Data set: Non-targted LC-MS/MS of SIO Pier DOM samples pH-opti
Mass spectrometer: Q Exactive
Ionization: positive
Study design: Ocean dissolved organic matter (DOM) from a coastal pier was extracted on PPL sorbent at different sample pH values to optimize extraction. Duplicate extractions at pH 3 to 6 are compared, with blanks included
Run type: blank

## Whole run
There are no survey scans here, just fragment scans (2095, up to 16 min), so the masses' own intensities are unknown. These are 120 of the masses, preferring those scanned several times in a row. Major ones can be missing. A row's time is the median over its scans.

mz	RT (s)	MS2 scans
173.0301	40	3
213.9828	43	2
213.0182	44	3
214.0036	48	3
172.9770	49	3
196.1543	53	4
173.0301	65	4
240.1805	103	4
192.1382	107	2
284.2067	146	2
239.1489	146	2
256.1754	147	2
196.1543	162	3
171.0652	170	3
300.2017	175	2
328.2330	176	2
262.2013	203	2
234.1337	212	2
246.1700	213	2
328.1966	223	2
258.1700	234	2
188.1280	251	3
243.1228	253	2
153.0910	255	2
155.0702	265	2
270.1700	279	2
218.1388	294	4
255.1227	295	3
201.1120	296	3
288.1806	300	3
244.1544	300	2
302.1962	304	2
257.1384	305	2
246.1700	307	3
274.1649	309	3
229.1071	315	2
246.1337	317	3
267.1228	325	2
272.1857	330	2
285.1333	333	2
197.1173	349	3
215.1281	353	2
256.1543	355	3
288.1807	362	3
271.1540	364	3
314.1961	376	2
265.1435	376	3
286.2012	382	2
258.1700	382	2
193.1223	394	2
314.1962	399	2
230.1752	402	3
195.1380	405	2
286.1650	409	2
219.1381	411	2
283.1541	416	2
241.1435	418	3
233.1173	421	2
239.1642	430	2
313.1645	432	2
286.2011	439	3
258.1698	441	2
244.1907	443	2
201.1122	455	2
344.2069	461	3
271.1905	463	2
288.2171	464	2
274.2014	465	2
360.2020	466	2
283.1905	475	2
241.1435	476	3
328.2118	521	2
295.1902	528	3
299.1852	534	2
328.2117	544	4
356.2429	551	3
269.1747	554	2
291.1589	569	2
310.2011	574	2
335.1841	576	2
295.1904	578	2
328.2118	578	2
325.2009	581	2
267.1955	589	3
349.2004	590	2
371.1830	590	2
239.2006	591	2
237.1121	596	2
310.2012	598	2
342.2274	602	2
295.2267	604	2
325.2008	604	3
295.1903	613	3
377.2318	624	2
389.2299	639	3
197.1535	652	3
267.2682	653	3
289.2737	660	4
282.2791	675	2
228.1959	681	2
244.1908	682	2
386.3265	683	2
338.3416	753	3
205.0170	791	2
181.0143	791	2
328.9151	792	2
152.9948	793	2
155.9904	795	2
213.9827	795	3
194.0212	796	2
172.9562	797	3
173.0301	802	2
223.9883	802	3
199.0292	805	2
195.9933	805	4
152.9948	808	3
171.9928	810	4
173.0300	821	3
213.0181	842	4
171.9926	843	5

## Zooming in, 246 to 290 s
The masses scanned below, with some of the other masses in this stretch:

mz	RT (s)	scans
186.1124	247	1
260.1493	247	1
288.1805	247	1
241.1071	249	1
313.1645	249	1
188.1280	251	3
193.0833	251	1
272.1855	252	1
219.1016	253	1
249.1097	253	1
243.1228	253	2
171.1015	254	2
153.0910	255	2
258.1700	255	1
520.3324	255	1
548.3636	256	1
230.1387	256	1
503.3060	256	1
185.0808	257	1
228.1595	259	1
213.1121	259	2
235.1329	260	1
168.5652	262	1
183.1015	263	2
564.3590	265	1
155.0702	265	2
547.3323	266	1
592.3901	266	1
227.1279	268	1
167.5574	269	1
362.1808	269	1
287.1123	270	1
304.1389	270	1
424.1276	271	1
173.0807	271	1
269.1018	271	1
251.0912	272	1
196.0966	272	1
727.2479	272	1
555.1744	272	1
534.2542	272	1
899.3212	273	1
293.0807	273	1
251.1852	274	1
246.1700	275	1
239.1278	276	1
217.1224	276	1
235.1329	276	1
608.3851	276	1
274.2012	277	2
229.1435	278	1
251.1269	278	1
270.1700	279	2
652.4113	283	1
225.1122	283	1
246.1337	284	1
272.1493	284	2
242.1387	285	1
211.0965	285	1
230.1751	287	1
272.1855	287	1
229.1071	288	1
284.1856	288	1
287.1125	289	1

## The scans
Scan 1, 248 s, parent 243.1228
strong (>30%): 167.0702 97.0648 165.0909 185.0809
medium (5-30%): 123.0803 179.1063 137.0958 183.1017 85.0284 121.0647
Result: Ion formula C12H19O5+; adduct and structure open.
Peak formulas, by exact mass:
  m/z 85.0284 C4H5O2+
  m/z 97.0648 C6H9O+
  m/z 121.0647 C8H9O+
  m/z 137.0958 C9H13O+
  m/z 165.0909 C10H13O2+ (C2H6O3 lost)
  m/z 167.0702 C9H11O3+ (C3H8O2 lost)
  m/z 179.1063 C11H15O2+ (CH2O2 + H2O lost)
  m/z 183.1017 C10H15O3+ (C2H4O2 lost)
  m/z 185.0809 C9H13O4+ (C3H6O lost)

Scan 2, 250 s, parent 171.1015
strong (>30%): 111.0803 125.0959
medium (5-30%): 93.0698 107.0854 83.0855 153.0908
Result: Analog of 3-phenyllactic acid (O=C(O)C(O)Cc1ccccc1); mass difference +4.0313, +H4. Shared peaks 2, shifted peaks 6. Ion C9H15O3+, neutral C9H14O3. Suggests four more hydrogens. The link is tentative.
Peak formulas, by exact mass:
  m/z 83.0855 C6H11+ (C3H4O3 lost)
  m/z 93.0698 C7H9+ (C2H6O3 lost)
  m/z 107.0854 C8H11+ (CH2O2 + H2O lost)
  m/z 111.0803 C7H11O+ (C2H4O2 lost)
  m/z 125.0959 C8H13O+ (CH2O2 lost)
  m/z 153.0908 C9H13O2+ (H2O lost)

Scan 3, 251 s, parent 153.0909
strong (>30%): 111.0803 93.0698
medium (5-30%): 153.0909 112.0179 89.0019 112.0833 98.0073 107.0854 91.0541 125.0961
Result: Ion formula C9H13O2+; adduct and structure open.
Peak formulas, by exact mass:
  m/z 91.0541 C7H7+ (C2H6O2 lost)
  m/z 93.0698 C7H9+ (C2H4O2 lost)
  m/z 107.0854 C8H11+ (CH2O2 lost)
  m/z 111.0803 C7H11O+ (C2H2O lost)
  m/z 125.0961 C8H13O+ (CO lost)
  m/z 153.0909 C9H13O2+ (precursor)

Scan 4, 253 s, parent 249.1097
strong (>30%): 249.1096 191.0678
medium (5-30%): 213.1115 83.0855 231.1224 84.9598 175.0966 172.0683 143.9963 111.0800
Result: C12H18NaO4+; most likely C12H18O4 as [M+Na]+. No structure assigned.
Ranked candidates for C12H18O4 [M+Na]+:
  11% Dibutyl squarate, CCCCOc1c(OCCCC)c(=O)c1=O
  89% other
Peak formulas, by exact mass:
  m/z 83.0855 C6H11+
  m/z 111.0800 C7H11O+
  m/z 175.0966 C8H15O4+ (C4H3Na lost)
  m/z 191.0678 C9H12NaO3+ (C3H6O lost)
  m/z 213.1115 C11H17O4+ (CHNa lost)
  m/z 249.1096 C12H18NaO4+ (precursor)

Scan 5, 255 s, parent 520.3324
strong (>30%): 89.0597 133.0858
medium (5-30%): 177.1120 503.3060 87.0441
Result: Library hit: undecaethylene glycol; C22H46O12; [M+NH4]+; OCCOCCOCCOCCOCCOCCOCCOCCOCCOCCOCCO. No standard was run, so an isomer is possible. Belongs to Organooxygen compounds.
Peak formulas, by exact mass:
  m/z 87.0441 C4H7O2+
  m/z 89.0597 C4H9O2+ (piece *CCOCCO)
  m/z 133.0858 C6H13O3+ (piece *CCOCCOCCO)
  m/z 177.1120 C8H17O4+ (piece *CCOCCOCCOCCO)
  m/z 503.3060 C22H47O12+ (NH3 lost)

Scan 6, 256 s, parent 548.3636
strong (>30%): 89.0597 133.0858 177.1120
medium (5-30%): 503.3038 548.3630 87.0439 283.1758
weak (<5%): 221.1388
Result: C24H54NO12+; most likely C24H50O12 as [M+NH4]+. No structure assigned. Class: Organooxygen compounds.
Ranked candidates for C24H50O12 [M+NH4]+:
  13% CCOCCOCCOCCOCCOCCOCCOCCOCCOCCOCCOCCO (in silico)
  87% other
Peak formulas, by exact mass:
  m/z 87.0439 C4H7O2+
  m/z 89.0597 C4H9O2+
  m/z 133.0858 C6H13O3+
  m/z 177.1120 C8H17O4+
  m/z 221.1388 C10H21O5+
  m/z 283.1758 C12H27O7+
  m/z 548.3630 C24H54NO12+ (precursor)

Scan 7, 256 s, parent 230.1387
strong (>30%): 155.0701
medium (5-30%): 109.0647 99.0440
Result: C11H20NO4+; most likely C11H16O4 as [M+NH4]+. No structure assigned.
Peak formulas, by exact mass:
  m/z 99.0440 C5H7O2+
  m/z 109.0647 C7H9O+
  m/z 155.0701 C8H11O3+ (C3H9NO lost)

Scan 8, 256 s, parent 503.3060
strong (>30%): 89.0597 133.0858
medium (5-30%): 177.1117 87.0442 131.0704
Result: Appears at about the same time as scan 5, and the two masses fit one molecule, C22H46O12, as [M+NH4]+ there and [M+H]+ here. [M+H]+ of undecaethylene glycol (C22H46O12); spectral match. OCCOCCOCCOCCOCCOCCOCCOCCOCCOCCOCCO. Belongs to Organic oxygen compounds > Organooxygen compounds.
Peak formulas, by exact mass:
  m/z 87.0442 C4H7O2+
  m/z 89.0597 C4H9O2+ (piece *CCOCCO)
  m/z 131.0704 C6H11O3+
  m/z 133.0858 C6H13O3+ (piece *CCOCCOCCO)
  m/z 177.1117 C8H17O4+ (piece *CCOCCOCCOCCO)

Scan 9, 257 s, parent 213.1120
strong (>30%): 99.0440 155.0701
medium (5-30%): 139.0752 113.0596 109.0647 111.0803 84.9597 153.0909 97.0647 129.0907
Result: Ion formula C11H17O4+; adduct and structure open.
Peak formulas, by exact mass:
  m/z 97.0647 C6H9O+
  m/z 99.0440 C5H7O2+
  m/z 109.0647 C7H9O+
  m/z 111.0803 C7H11O+
  m/z 113.0596 C6H9O2+
  m/z 129.0907 C7H13O2+ (C4H4O2 lost)
  m/z 139.0752 C8H11O2+ (C3H6O2 lost)
  m/z 153.0909 C9H13O2+ (C2H4O2 lost)
  m/z 155.0701 C8H11O3+ (C3H6O lost)

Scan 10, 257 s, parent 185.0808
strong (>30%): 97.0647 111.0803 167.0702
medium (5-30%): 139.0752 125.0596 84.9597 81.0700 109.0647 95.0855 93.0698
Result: C9H13O4+; most likely C9H12O4 as [M+H]+. No structure assigned.
Peak formulas, by exact mass:
  m/z 81.0700 C6H9+
  m/z 93.0698 C7H9+ (C2H4O4 lost)
  m/z 95.0855 C7H11+ (C2H2O4 lost)
  m/z 97.0647 C6H9O+ (C3H4O3 lost)
  m/z 109.0647 C7H9O+ (C2H4O3 lost)
  m/z 111.0803 C7H11O+ (C2H2O3 lost)
  m/z 125.0596 C7H9O2+ (C2H4O2 lost)
  m/z 139.0752 C8H11O2+ (CH2O2 lost)
  m/z 167.0702 C9H11O3+ (H2O lost)

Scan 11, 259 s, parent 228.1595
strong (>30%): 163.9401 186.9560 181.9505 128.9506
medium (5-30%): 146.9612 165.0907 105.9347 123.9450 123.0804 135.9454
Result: Ion formula probably C12H22NO3+. Another ion of the same compound would help confirm this. Much of the strong signal is not assigned to this ion.

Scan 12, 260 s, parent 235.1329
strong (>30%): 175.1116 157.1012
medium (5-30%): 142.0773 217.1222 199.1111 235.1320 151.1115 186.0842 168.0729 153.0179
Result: Ion formula C14H19O3+; adduct and structure open.
Peak formulas, by exact mass:
  m/z 142.0773 C11H10+•
  m/z 151.1115 C10H15O+ (C4H4O2 lost)
  m/z 157.1012 C12H13+ (C2H6O3 lost)
  m/z 175.1116 C12H15O+ (C2H4O2 lost)
  m/z 199.1111 C14H15O+ (2 H2O lost)
  m/z 217.1222 C14H17O2+ (H2O lost)
  m/z 235.1320 C14H19O3+ (precursor)

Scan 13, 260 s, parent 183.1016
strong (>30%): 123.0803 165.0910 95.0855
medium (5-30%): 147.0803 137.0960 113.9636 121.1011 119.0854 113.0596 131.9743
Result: C10H15O3+; most likely C10H14O3 as [M+H]+. No structure assigned.
Peak formulas, by exact mass:
  m/z 95.0855 C7H11+ (C3H4O3 lost)
  m/z 113.0596 C6H9O2+ (C4H6O lost)
  m/z 119.0854 C9H11+ (CH2O2 + H2O lost)
  m/z 121.1011 C9H13+ (CH2O3 lost)
  m/z 137.0960 C9H13O+ (CH2O2 lost)
  m/z 147.0803 C10H11O+ (2 H2O lost)
  m/z 165.0910 C10H13O2+ (H2O lost)

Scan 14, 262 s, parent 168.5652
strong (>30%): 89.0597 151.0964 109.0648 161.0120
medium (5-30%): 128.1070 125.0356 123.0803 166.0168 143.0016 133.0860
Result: No formula scored well. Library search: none.

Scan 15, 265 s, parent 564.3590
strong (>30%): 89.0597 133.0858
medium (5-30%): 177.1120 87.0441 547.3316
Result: C24H50O13, seen as [M+NH4]+. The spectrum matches dodecaethylene glycol, O(CCOCCOCCOCCO)CCOCCOCCOCCOCCOCCOCCOCCO (MSI level 2). Class: Organic oxygen compounds > Organooxygen compounds.
Peak formulas, by exact mass:
  m/z 87.0441 C4H7O2+
  m/z 89.0597 C4H9O2+ (piece *CCOCCO)
  m/z 133.0858 C6H13O3+ (piece *CCOCCOCCO)
  m/z 177.1120 C8H17O4+ (piece *CCOCCOCCOCCO)
  m/z 547.3316 C24H51O13+ (NH3 lost)

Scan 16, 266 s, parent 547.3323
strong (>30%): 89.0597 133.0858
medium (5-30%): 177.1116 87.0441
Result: Elutes with scan 15, and the two masses fit one molecule, C24H50O13, as [M+NH4]+ there and [M+H]+ here. So this ion is probably C24H51O13+.
Peak formulas, by exact mass:
  m/z 87.0441 C4H7O2+
  m/z 89.0597 C4H9O2+
  m/z 133.0858 C6H13O3+
  m/z 177.1116 C8H17O4+

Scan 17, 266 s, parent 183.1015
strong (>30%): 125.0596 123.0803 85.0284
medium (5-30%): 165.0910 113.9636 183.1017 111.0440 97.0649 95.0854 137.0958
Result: C10H15O3+; most likely C10H14O3 as [M+H]+. No structure assigned.
Peak formulas, by exact mass:
  m/z 85.0284 C4H5O2+ (C6H10O lost)
  m/z 95.0854 C7H11+ (C3H4O3 lost)
  m/z 97.0649 C6H9O+ (C4H6O2 lost)
  m/z 111.0440 C6H7O2+ (C4H8O lost)
  m/z 125.0596 C7H9O2+ (C3H6O lost)
  m/z 137.0958 C9H13O+ (CH2O2 lost)
  m/z 165.0910 C10H13O2+ (H2O lost)
  m/z 183.1017 C10H15O3+ (precursor)

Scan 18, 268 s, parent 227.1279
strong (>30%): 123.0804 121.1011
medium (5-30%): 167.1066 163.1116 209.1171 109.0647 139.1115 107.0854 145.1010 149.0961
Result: C12H19O4+; most likely C12H18O4 as [M+H]+. No structure assigned.
Peak formulas, by exact mass:
  m/z 107.0854 C8H11+
  m/z 109.0647 C7H9O+
  m/z 121.1011 C9H13+
  m/z 139.1115 C9H15O+ (C3H4O3 lost)
  m/z 145.1010 C11H13+
  m/z 149.0961 C10H13O+ (C2H6O3 lost)
  m/z 163.1116 C11H15O+ (CH2O2 + H2O lost)
  m/z 167.1066 C10H15O2+ (C2H4O2 lost)
  m/z 209.1171 C12H17O3+ (H2O lost)

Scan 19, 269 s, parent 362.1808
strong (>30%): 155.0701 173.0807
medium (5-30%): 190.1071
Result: Ion formula C16H28NO8+; adduct and structure open.
Peak formulas, by exact mass:
  m/z 155.0701 C8H11O3+
  m/z 173.0807 C8H13O4+
  m/z 190.1071 C8H16NO4+

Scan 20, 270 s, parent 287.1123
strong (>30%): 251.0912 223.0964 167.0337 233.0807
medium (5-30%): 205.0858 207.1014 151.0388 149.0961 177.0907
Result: Ion formula C13H19O7+; adduct and structure open.
Peak formulas, by exact mass:
  m/z 149.0961 C10H13O+
  m/z 151.0388 C8H7O3+
  m/z 167.0337 C8H7O4+
  m/z 177.0907 C11H13O2+
  m/z 205.0858 C12H13O3+
  m/z 207.1014 C12H15O3+ (CH4O4 lost)
  m/z 223.0964 C12H15O4+ (CH2O2 + H2O lost)
  m/z 233.0807 C13H13O4+ (3 H2O lost)
  m/z 251.0912 C13H15O5+ (2 H2O lost)

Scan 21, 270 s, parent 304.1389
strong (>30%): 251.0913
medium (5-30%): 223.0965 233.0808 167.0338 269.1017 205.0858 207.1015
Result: C13H22NO7+; most likely C13H18O7 as [M+NH4]+. No structure assigned.
Peak formulas, by exact mass:
  m/z 167.0338 C8H7O4+
  m/z 205.0858 C12H13O3+
  m/z 207.1015 C12H15O3+
  m/z 223.0965 C12H15O4+
  m/z 233.0808 C13H13O4+
  m/z 251.0913 C13H15O5+ (2 H2O + NH3 lost)
  m/z 269.1017 C13H17O6+ (H2O + NH3 lost)

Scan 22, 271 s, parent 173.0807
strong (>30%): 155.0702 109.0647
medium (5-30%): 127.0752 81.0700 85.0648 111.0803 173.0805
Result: Ion formula C8H13O4+; adduct and structure open.
Peak formulas, by exact mass:
  m/z 81.0700 C6H9+ (C2H4O4 lost)
  m/z 85.0648 C5H9O+ (C3H4O3 lost)
  m/z 109.0647 C7H9O+ (CH2O2 + H2O lost)
  m/z 111.0803 C7H11O+ (CH2O3 lost)
  m/z 127.0752 C7H11O2+ (CH2O2 lost)
  m/z 155.0702 C8H11O3+ (H2O lost)
  m/z 173.0805 C8H13O4+ (precursor)

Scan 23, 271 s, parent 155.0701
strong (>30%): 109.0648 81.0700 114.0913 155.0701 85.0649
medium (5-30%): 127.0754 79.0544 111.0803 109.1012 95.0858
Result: Ion formula C8H11O3+; adduct and structure open.
Peak formulas, by exact mass:
  m/z 79.0544 C6H7+ (C2H4O3 lost)
  m/z 81.0700 C6H9+ (C2H2O3 lost)
  m/z 85.0649 C5H9O+ (C3H2O2 lost)
  m/z 109.0648 C7H9O+ (CH2O2 lost)
  m/z 111.0803 C7H11O+ (CO2 lost)
  m/z 127.0754 C7H11O2+ (CO lost)
  m/z 155.0701 C8H11O3+ (precursor)

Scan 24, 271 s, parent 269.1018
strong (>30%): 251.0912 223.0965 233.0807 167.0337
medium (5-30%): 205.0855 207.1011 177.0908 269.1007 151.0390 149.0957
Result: C13H17O6+; most likely C13H16O6 as [M+H]+. No structure assigned.
Peak formulas, by exact mass:
  m/z 149.0957 C10H13O+
  m/z 151.0390 C8H7O3+
  m/z 167.0337 C8H7O4+
  m/z 177.0908 C11H13O2+ (C2H4O4 lost)
  m/z 205.0855 C12H13O3+ (CH2O2 + H2O lost)
  m/z 207.1011 C12H15O3+ (CH2O3 lost)
  m/z 223.0965 C12H15O4+ (CH2O2 lost)
  m/z 233.0807 C13H13O4+ (2 H2O lost)
  m/z 251.0912 C13H15O5+ (H2O lost)
  m/z 269.1007 C13H17O6+ (precursor)

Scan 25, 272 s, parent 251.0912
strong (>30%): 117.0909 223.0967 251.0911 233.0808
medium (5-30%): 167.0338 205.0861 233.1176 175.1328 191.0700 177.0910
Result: Appears at about the same time as scan 21, and the two masses fit one molecule, C13H18O7, as [M+NH4]+ there and [M+H-2H2O]+ here. That would make the ion C13H15O5+.
Peak formulas, by exact mass:
  m/z 167.0338 C8H7O4+ (C5H8O lost)
  m/z 177.0910 C11H13O2+ (C2H2O3 lost)
  m/z 191.0700 C11H11O3+ (C2H4O2 lost)
  m/z 205.0861 C12H13O3+ (CH2O2 lost)
  m/z 223.0967 C12H15O4+ (CO lost)
  m/z 233.0808 C13H13O4+ (H2O lost)
  m/z 251.0911 C13H15O5+ (precursor)

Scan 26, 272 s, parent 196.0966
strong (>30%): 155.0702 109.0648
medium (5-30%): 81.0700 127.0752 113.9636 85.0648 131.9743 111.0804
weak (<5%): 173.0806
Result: Ion formula probably C10H14NO3+.
Peak formulas, by exact mass:
  m/z 81.0700 C6H9+
  m/z 85.0648 C5H9O+
  m/z 109.0648 C7H9O+ (C3H5NO2 lost)
  m/z 111.0804 C7H11O+ (C3H3NO2 lost)
  m/z 127.0752 C7H11O2+ (C3H3NO lost)
  m/z 155.0702 C8H11O3+ (C2H3N lost)

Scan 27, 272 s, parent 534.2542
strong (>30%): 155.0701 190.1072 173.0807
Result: Ion formula probably C24H40NO12+.
Peak formulas, by exact mass:
  m/z 155.0701 C8H11O3+
  m/z 173.0807 C8H13O4+
  m/z 190.1072 C8H16NO4+

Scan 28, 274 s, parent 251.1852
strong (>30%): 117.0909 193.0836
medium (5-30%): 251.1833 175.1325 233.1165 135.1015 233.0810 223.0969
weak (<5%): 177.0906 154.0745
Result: C12H27O5+; most likely C12H26O5 as [M+H]+. No structure assigned. Class: Organooxygen compounds.
Ranked candidates for C12H26O5 [M+H]+:
  45% Tetrapropylene glycol, CC(O)COC(C)COC(C)COC(C)CO
  8% CC(O)COC(C)COCC(C)OCC(C)O
  7% CC(O)COCC(C)OC(C)COCC(C)O
  5% 1-[2-[2-(2-hydroxypropoxy)propoxy]propoxy]propan-2-ol, CC(O)COCC(C)OCC(C)OCC(C)O
  3% CC(CO)OC(C)COCC(C)OC(C)CO (in silico)
  32% other
Peak formulas, by exact mass:
  m/z 117.0909 C6H13O2+
  m/z 135.1015 C6H15O3+
  m/z 175.1325 C9H19O3+ (C3H8O2 lost)
  m/z 251.1833 C12H27O5+ (precursor)

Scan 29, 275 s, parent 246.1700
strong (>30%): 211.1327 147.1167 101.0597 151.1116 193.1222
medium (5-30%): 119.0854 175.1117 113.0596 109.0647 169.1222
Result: Ion formula C12H24NO4+; adduct and structure open.
Peak formulas, by exact mass:
  m/z 101.0597 C5H9O2+
  m/z 109.0647 C7H9O+
  m/z 113.0596 C6H9O2+
  m/z 119.0854 C9H11+
  m/z 147.1167 C11H15+
  m/z 151.1116 C10H15O+
  m/z 169.1222 C10H17O2+ (C2H7NO2 lost)
  m/z 175.1117 C12H15O+
  m/z 193.1222 C12H17O2+ (2 H2O + NH3 lost)
  m/z 211.1327 C12H19O3+ (H2O + NH3 lost)

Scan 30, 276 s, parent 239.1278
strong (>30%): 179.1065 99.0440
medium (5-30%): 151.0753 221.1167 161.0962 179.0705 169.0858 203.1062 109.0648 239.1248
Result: Ion formula C13H19O4+; adduct and structure open.
Peak formulas, by exact mass:
  m/z 99.0440 C5H7O2+
  m/z 109.0648 C7H9O+
  m/z 151.0753 C9H11O2+ (C4H8O2 lost)
  m/z 161.0962 C11H13O+ (C2H6O3 lost)
  m/z 169.0858 C9H13O3+ (C4H6O lost)
  m/z 179.0705 C10H11O3+ (C3H8O lost)
  m/z 179.1065 C11H15O2+ (C2H4O2 lost)
  m/z 203.1062 C13H15O2+ (2 H2O lost)
  m/z 221.1167 C13H17O3+ (H2O lost)
  m/z 239.1248 C13H19O4+ (precursor)

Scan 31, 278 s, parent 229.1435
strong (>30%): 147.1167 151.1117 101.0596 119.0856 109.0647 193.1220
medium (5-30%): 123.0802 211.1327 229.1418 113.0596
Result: C12H21O4+; most likely C12H20O4 as [M+H]+. No structure assigned.
Peak formulas, by exact mass:
  m/z 101.0596 C5H9O2+
  m/z 109.0647 C7H9O+
  m/z 113.0596 C6H9O2+
  m/z 119.0856 C9H11+
  m/z 147.1167 C11H15+
  m/z 151.1117 C10H15O+ (C2H6O3 lost)
  m/z 193.1220 C12H17O2+ (2 H2O lost)
  m/z 211.1327 C12H19O3+ (H2O lost)
  m/z 229.1418 C12H21O4+ (precursor)

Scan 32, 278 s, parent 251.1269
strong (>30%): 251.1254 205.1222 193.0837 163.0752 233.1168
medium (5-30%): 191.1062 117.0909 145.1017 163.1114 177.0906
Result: Losses from the precursor: H2O to 233.1168, CH2O2 to 205.1222, C2H4O2 to 191.1062. By mass alone: 163.1114 C11H15O+, 117.0909 C6H13O2+. No formula scored well. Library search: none.

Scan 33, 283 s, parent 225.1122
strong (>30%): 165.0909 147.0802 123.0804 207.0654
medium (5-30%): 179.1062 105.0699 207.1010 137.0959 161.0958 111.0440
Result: C12H17O4+; most likely C12H16O4 as [M+H]+. No structure assigned.
Peak formulas, by exact mass:
  m/z 105.0699 C8H9+
  m/z 111.0440 C6H7O2+
  m/z 137.0959 C9H13O+ (C3H4O3 lost)
  m/z 147.0802 C10H11O+ (C2H6O3 lost)
  m/z 161.0958 C11H13O+ (CH2O2 + H2O lost)
  m/z 165.0909 C10H13O2+ (C2H4O2 lost)
  m/z 179.1062 C11H15O2+ (CH2O2 lost)
  m/z 207.1010 C12H15O3+ (H2O lost)

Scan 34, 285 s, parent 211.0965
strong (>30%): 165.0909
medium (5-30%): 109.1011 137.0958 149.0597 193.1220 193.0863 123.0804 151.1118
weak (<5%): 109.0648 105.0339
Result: Ion formula C11H15O4+; adduct and structure open.
Peak formulas, by exact mass:
  m/z 105.0339 C7H5O+
  m/z 109.0648 C7H9O+
  m/z 109.1011 C8H13+
  m/z 137.0958 C9H13O+ (C2H2O3 lost)
  m/z 149.0597 C9H9O2+ (C2H6O2 lost)
  m/z 165.0909 C10H13O2+ (CH2O2 lost)
  m/z 193.0863 C11H13O3+ (H2O lost)

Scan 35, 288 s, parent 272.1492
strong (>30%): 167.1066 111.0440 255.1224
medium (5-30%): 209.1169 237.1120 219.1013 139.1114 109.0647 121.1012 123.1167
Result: C13H22NO5+; most likely C13H18O5 as [M+NH4]+. No structure assigned.
Peak formulas, by exact mass:
  m/z 109.0647 C7H9O+
  m/z 111.0440 C6H7O2+
  m/z 121.1012 C9H13+
  m/z 123.1167 C9H15+
  m/z 139.1114 C9H15O+
  m/z 167.1066 C10H15O2+
  m/z 209.1169 C12H17O3+ (CH5NO2 lost)
  m/z 219.1013 C13H15O3+ (2 H2O + NH3 lost)
  m/z 237.1120 C13H17O4+ (H2O + NH3 lost)
  m/z 255.1224 C13H19O5+ (NH3 lost)

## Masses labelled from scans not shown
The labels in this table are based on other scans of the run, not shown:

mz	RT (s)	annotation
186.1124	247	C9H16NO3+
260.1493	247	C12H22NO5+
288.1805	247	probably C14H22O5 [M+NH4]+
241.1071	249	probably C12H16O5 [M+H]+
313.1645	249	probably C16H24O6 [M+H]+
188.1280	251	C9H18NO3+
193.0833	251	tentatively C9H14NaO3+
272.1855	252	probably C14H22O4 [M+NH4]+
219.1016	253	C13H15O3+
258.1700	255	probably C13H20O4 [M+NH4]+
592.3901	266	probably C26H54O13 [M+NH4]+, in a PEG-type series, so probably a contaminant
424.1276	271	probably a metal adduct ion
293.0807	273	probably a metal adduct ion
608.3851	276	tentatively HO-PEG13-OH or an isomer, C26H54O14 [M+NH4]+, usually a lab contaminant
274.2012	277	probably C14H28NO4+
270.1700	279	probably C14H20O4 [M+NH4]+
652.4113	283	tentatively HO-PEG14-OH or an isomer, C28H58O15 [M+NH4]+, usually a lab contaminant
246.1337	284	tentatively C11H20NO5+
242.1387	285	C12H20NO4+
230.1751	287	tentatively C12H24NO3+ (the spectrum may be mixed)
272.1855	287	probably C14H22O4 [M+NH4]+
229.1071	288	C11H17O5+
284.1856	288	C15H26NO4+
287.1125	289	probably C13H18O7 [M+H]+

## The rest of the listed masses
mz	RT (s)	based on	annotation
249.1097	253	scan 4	probably C12H18O4 [M+Na]+
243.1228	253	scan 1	C12H19O5+
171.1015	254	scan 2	C9H15O3+
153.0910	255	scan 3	C9H13O2+
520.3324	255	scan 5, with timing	probably [M+NH4]+ of the molecule that gives 503.3060 (putatively undecaethylene glycol), usually a lab contaminant
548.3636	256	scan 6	probably C24H50O12 [M+NH4]+, in a PEG-type series, so probably a contaminant
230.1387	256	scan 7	probably C11H16O4 [M+NH4]+
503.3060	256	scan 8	putatively undecaethylene glycol, C22H46O12 [M+H]+, usually a lab contaminant
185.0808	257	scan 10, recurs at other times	probably C9H12O4 [M+H]+ (perhaps background, or a peak's tail)
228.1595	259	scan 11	tentatively C12H22NO3+ (the spectrum may be mixed)
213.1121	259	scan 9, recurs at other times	C11H17O4+ (perhaps background, or a peak's tail)
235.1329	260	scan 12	C14H19O3+
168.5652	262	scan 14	unknown
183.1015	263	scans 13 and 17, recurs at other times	probably C10H14O3 [M+H]+ (perhaps background, or a peak's tail)
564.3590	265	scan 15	putatively dodecaethylene glycol, C24H50O13 [M+NH4]+, usually a lab contaminant
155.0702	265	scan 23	C8H11O3+
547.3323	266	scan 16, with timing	probably [M+H]+ of the molecule that gives 564.3590 (putatively dodecaethylene glycol), usually a lab contaminant
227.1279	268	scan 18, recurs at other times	probably C12H18O4 [M+H]+ (perhaps background, or a peak's tail)
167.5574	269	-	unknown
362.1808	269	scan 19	C16H28NO8+
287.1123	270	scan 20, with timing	probably [M+H]+ of the molecule that gives 304.1389 (C13H18O7)
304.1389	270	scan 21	probably C13H18O7 [M+NH4]+
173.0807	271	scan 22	C8H13O4+
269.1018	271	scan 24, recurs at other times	probably C13H16O6 [M+H]+ (perhaps background, or a peak's tail)
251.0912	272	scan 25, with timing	probably [M+H-2H2O]+ of the molecule that gives 304.1389 (C13H18O7)
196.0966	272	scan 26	tentatively C10H14NO3+
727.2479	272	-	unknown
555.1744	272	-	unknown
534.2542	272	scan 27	tentatively C24H40NO12+
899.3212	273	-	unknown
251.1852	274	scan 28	probably C12H26O5 [M+H]+
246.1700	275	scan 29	C12H24NO4+
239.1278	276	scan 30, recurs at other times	C13H19O4+ (perhaps background, or a peak's tail)
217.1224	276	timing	probably [M+H-2H2O]+ of the molecule that gives 270.1700 (C14H20O4)
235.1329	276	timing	probably [M+H-H2O]+ of the molecule that gives 270.1700 (C14H20O4)
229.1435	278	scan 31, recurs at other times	probably C12H20O4 [M+H]+ (perhaps background, or a peak's tail)
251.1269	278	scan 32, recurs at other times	unknown (perhaps background, or a peak's tail)
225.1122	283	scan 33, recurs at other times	probably C12H16O4 [M+H]+ (perhaps background, or a peak's tail)
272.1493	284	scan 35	probably C13H18O5 [M+NH4]+
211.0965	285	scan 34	C11H15O4+

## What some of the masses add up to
- At 256 s, 2 masses probably come from one molecule, putatively undecaethylene glycol (C22H46O12), usually a lab contaminant: 503.3060 [M+H]+ and 520.3324 [M+NH4]+.
- At 265 s, 2 masses probably come from one molecule, putatively dodecaethylene glycol (C24H50O13), usually a lab contaminant: 564.3590 [M+NH4]+ and 547.3323 [M+H]+.
- At 270 s, 3 masses probably come from one molecule, C13H18O7: 304.1389 [M+NH4]+, 287.1123 [M+H]+ and 251.0912 [M+H-2H2O]+.
- At 279 s, 3 masses probably come from one molecule, C14H20O4: 270.1700 [M+NH4]+, 235.1329 [M+H-H2O]+ and 217.1224 [M+H-2H2O]+.